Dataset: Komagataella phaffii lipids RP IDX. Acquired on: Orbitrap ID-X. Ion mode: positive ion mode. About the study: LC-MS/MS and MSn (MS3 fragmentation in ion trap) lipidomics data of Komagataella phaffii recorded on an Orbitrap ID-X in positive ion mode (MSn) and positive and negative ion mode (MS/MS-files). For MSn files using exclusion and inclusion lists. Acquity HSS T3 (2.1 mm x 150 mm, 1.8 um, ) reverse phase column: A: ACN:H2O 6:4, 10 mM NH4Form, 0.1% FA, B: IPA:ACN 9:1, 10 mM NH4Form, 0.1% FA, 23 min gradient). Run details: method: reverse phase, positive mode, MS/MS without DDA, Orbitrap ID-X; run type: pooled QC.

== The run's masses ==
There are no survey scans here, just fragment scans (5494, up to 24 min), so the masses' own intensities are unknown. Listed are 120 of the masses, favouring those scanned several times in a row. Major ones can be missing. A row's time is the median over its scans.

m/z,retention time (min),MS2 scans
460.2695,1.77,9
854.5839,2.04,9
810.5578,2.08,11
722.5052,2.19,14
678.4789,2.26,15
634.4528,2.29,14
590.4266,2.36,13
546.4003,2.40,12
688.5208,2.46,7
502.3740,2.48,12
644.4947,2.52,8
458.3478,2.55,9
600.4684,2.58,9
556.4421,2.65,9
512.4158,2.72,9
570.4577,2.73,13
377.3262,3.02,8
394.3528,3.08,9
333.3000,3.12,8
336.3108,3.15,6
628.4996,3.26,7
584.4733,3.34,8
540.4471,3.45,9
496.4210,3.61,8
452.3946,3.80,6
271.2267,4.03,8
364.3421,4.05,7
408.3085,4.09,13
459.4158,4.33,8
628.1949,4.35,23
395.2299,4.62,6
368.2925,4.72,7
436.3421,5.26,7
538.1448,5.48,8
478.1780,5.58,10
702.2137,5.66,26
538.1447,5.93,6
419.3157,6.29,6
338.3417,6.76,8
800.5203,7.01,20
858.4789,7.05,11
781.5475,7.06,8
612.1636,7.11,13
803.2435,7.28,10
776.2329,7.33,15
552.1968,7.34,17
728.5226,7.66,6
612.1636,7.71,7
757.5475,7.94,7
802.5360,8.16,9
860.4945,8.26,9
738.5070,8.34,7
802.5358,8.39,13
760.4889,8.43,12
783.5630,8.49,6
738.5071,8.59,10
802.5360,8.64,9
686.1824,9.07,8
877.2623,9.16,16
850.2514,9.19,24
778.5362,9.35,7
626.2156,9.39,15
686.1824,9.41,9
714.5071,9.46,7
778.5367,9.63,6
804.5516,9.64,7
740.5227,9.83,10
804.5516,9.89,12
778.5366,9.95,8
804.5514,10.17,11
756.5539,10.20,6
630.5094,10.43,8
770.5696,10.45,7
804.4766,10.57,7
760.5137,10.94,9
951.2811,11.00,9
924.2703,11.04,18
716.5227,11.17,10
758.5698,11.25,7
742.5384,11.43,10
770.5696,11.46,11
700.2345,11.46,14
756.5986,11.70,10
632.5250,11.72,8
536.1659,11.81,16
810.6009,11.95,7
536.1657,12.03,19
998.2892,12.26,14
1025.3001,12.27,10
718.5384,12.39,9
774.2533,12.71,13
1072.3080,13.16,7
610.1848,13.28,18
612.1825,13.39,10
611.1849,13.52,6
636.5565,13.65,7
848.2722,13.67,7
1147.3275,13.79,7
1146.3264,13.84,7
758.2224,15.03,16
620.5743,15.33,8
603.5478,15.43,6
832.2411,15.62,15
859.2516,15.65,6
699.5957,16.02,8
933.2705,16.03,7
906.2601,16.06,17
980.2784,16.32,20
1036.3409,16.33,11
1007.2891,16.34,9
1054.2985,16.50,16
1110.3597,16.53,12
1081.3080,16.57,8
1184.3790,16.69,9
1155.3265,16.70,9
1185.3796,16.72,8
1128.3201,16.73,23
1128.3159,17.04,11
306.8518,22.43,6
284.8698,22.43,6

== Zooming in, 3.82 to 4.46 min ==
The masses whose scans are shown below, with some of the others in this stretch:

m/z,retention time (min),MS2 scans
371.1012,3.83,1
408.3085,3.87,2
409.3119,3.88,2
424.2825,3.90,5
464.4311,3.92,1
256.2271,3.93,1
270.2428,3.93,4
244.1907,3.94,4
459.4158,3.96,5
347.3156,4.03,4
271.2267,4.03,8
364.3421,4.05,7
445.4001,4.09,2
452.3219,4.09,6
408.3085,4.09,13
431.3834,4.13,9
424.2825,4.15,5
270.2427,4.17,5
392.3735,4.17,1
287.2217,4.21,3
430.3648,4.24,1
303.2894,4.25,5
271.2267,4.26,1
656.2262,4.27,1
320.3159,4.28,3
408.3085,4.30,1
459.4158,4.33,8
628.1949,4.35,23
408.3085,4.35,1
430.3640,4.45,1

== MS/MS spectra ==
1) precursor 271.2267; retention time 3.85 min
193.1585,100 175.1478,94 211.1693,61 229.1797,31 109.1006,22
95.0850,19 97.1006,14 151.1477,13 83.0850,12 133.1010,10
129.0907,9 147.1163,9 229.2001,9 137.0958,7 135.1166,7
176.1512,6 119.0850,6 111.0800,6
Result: Composition C16H31O3+; not identified further.
Peak assignments:
- m/z 229.1797 C13H25O3+ loss of C3H6
- m/z 211.1693 C13H23O2+ loss of C3H8O
- m/z 193.1585 C13H21O+
- m/z 175.1478 C13H19+
- m/z 151.1477 C11H19+
- m/z 147.1163 C11H15+
- m/z 137.0958 C9H13O+
- m/z 135.1166 C10H15+
- m/z 133.1010 C10H13+
- m/z 129.0907 C7H13O2+
- m/z 119.0850 C9H11+
- m/z 111.0800 C7H11O+
- m/z 109.1006 C8H13+
- m/z 97.1006 C7H13+
- m/z 95.0850 C7H11+
- m/z 83.0850 C6H11+

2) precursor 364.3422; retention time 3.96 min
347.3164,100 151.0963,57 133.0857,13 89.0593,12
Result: Composition C20H46NO4+; not identified further.

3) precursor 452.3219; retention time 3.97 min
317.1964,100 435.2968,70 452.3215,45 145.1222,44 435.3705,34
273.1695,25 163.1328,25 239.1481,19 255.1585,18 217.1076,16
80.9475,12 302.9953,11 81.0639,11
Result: Small ions: 163.1328 C8H19O3+, 145.1222 C8H17O2+. No formula scored well. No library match.

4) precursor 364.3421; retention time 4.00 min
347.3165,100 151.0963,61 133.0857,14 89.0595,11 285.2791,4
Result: Composition C20H46NO4+; not identified further.

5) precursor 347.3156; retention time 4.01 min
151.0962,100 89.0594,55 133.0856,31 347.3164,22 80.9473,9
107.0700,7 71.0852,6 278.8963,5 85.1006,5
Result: Composition C20H43O4+; not identified further. Class: Organooxygen compounds.
Peak assignments:
- m/z 347.3164 C20H43O4+ (precursor)
- m/z 151.0962 C6H15O4+
- m/z 107.0700 C4H11O3+
- m/z 85.1006 C6H13+
- m/z 71.0852 C5H11+

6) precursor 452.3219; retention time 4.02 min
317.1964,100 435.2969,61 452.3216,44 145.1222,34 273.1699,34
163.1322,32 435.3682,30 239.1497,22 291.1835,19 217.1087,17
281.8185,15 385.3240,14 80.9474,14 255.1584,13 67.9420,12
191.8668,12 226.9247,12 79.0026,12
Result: Small ions: 163.1322 C8H19O3+, 145.1222 C8H17O2+. No formula scored well. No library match.

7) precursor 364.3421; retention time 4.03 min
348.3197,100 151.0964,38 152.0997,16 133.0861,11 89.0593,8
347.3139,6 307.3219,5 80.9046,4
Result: Composition C20H46NO4+; not identified further. This scan alone may not settle the call. Some main peaks are unassigned, so the spectrum may be mixed.

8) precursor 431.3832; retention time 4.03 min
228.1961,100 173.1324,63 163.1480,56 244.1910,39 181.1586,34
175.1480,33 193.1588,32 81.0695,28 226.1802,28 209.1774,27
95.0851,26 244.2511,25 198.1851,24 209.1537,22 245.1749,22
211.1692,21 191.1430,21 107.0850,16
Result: Small ions: 173.1324 C13H17+, 163.1480 C12H19+, 107.0850 C8H11+, 95.0851 C7H11+, 81.0695 C6H9+. No formula scored well. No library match.

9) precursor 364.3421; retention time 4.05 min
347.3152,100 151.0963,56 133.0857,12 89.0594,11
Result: [M+NH4]+ of C20H42O4; probably 2-[2-(2-tetradecoxyethoxy)ethoxy]ethanol, CCCCCCCCCCCCCCOCCOCCOCCO or a near isomer. Class: Organooxygen compounds.
Peak assignments:
- m/z 347.3152 C20H43O4+ loss of NH3
- m/z 151.0963 C6H15O4+

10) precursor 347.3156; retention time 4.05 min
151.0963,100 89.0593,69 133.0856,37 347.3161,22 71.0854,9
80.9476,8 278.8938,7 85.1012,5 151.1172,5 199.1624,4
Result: Elutes with scan 9, and the two masses fit one molecule, C20H42O4, as [M+NH4]+ there and [M+H]+ here. [M+H]+ of C20H42O4; probably 2-[2-(2-tetradecoxyethoxy)ethoxy]ethanol, CCCCCCCCCCCCCCOCCOCCOCCO or a near isomer. Class: Organooxygen compounds.
Peak assignments:
- m/z 347.3161 C20H43O4+ (precursor)
- m/z 151.0963 C6H15O4+
- m/z 85.1012 C6H13+
- m/z 71.0854 C5H11+

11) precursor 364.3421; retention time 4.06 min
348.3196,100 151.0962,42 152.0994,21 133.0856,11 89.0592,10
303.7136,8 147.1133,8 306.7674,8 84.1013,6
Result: Composition C20H46NO4+; not identified further. This scan alone may not settle the call. Some main peaks are unassigned, so the spectrum may be mixed.

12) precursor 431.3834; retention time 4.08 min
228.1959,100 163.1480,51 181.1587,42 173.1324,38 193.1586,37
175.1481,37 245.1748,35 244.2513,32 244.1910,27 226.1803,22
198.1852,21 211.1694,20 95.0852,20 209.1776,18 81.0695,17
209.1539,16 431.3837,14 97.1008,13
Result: Small ions: 173.1324 C13H17+, 163.1480 C12H19+, 97.1008 C7H13+, 95.0852 C7H11+, 81.0695 C6H9+. Ranked ion formulas (unconfirmed): C24H51N2O4+, score 0.30. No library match.

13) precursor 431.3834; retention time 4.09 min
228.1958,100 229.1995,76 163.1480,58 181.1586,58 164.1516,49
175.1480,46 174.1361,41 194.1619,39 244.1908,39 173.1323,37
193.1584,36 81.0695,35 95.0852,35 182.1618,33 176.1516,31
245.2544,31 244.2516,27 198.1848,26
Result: Small ions: 173.1323 C13H17+, 163.1480 C12H19+, 95.0852 C7H11+, 81.0695 C6H9+. No formula scored well. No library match.

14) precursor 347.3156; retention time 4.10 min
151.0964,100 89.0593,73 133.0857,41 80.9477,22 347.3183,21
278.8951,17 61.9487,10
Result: Elutes with scan 9, and together they fit one molecule, C20H42O4, as [M+NH4]+ there and [M+H]+ here. [M+H]+ of C20H42O4; probably 2-[2-(2-tetradecoxyethoxy)ethoxy]ethanol, CCCCCCCCCCCCCCOCCOCCOCCO or a near isomer. Class: Organooxygen compounds.
Peak assignments:
- m/z 347.3183 C20H43O4+ (precursor)
- m/z 151.0964 C6H15O4+

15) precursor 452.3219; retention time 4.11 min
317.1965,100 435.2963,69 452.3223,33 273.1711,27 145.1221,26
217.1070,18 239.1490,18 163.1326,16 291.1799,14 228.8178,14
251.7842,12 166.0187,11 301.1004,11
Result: Ion formula probably C22H46NO8+.

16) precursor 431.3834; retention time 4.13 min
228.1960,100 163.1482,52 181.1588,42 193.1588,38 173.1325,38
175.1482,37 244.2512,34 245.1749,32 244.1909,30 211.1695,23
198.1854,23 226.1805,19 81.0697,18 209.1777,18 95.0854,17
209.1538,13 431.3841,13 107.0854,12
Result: Small ions: 173.1325 C13H17+, 163.1482 C12H19+, 107.0854 C8H11+, 95.0854 C7H11+, 81.0697 C6H9+. Ranked ion formulas (unconfirmed): C24H51N2O4+, score 0.20. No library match.

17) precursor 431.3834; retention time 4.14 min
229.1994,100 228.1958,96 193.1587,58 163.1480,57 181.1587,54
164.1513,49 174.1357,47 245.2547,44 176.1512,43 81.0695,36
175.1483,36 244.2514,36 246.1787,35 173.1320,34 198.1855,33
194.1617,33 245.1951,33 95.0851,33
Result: Small ions: 173.1320 C13H17+, 163.1480 C12H19+, 95.0851 C7H11+, 81.0695 C6H9+. No formula scored well. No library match.

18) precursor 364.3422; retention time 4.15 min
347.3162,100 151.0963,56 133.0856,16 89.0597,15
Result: Composition C20H46NO4+; not identified further.

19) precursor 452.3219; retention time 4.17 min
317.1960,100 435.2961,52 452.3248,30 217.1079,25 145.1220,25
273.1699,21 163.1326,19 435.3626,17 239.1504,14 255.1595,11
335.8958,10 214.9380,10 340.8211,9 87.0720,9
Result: Ion formula probably C22H46NO8+.

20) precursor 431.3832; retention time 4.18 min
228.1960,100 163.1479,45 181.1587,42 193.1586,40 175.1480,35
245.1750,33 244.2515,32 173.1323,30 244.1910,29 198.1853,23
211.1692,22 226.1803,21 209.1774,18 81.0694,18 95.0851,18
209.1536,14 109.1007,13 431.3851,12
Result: Small ions: 173.1323 C13H17+, 163.1479 C12H19+, 109.1007 C8H13+, 95.0851 C7H11+, 81.0694 C6H9+. Ranked ion formulas (unconfirmed): C24H51N2O4+, score 0.19. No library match.

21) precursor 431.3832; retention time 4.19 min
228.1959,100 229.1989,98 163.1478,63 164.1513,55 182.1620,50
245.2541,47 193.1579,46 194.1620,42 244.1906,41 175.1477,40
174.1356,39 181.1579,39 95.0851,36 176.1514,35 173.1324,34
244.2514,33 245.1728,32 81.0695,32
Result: Small ions: 173.1324 C13H17+, 163.1478 C12H19+, 95.0851 C7H11+, 81.0695 C6H9+. No formula scored well. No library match.

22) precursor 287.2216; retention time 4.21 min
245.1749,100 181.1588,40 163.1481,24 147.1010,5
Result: Ion C16H31O4+, likely [M+H]+ of C16H30O4; structure open. Class: Fatty Acyls.
Chance of each structure for C16H30O4 [M+H]+:
- 13-oxo-13-propan-2-yloxytridecanoic acid, CC(C)OC(=O)CCCCCCCCCCCC(=O)O (0.13)
- none of these (0.87)
Peak assignments:
- m/z 245.1749 C13H25O4+ loss of C3H6
- m/z 181.1588 C12H21O+
- m/z 147.1010 C7H15O3+

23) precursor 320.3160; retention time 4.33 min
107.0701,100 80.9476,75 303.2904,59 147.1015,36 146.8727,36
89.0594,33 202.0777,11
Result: Composition C18H42NO3+; not identified further. This scan alone may not settle the call.

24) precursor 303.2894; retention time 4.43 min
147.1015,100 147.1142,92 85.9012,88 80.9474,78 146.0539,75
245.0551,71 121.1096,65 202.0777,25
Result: Composition C18H39O3+; not identified further. This scan alone may not settle the call. Some main peaks are unassigned, so the spectrum may be mixed.

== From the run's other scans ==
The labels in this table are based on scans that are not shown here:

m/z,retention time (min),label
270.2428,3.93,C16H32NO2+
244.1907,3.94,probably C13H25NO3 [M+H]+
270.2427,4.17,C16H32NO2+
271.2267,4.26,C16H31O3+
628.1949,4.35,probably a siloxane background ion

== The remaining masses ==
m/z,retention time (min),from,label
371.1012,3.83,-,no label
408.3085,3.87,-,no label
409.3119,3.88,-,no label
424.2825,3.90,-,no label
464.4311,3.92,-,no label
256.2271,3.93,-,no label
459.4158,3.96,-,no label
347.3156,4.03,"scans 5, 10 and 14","likely 2-[2-(2-tetradecoxyethoxy)ethoxy]ethanol or an isomer, C20H42O4 [M+H]+, usually a lab contaminant"
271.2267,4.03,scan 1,C16H31O3+
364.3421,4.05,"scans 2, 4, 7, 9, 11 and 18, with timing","probably [M+NH4]+ of the molecule that gives 347.3156 (likely 2-[2-(2-tetradecoxyethoxy)ethoxy]ethanol or an isomer), usually a lab contaminant"
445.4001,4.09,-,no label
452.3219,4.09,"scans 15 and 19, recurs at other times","tentatively C22H46NO8+ (perhaps background, or a peak's tail)"
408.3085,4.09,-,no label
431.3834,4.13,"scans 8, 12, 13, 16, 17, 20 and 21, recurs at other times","no label (perhaps background, or a peak's tail)"
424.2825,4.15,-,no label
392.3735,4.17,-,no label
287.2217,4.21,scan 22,probably C16H30O4 [M+H]+
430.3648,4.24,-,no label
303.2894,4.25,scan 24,probably C18H39O3+ (the spectrum may be mixed)
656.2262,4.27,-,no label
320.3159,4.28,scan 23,"probably C18H42NO3+, in a PEG-type series, so probably a contaminant"
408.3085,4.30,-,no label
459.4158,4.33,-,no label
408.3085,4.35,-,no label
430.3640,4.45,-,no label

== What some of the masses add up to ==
- At 4.03 min, 2 masses probably come from one molecule, likely 2-[2-(2-tetradecoxyethoxy)ethoxy]ethanol or an isomer (C20H42O4), usually a lab contaminant: 347.3156 [M+H]+ and 364.3421 [M+NH4]+.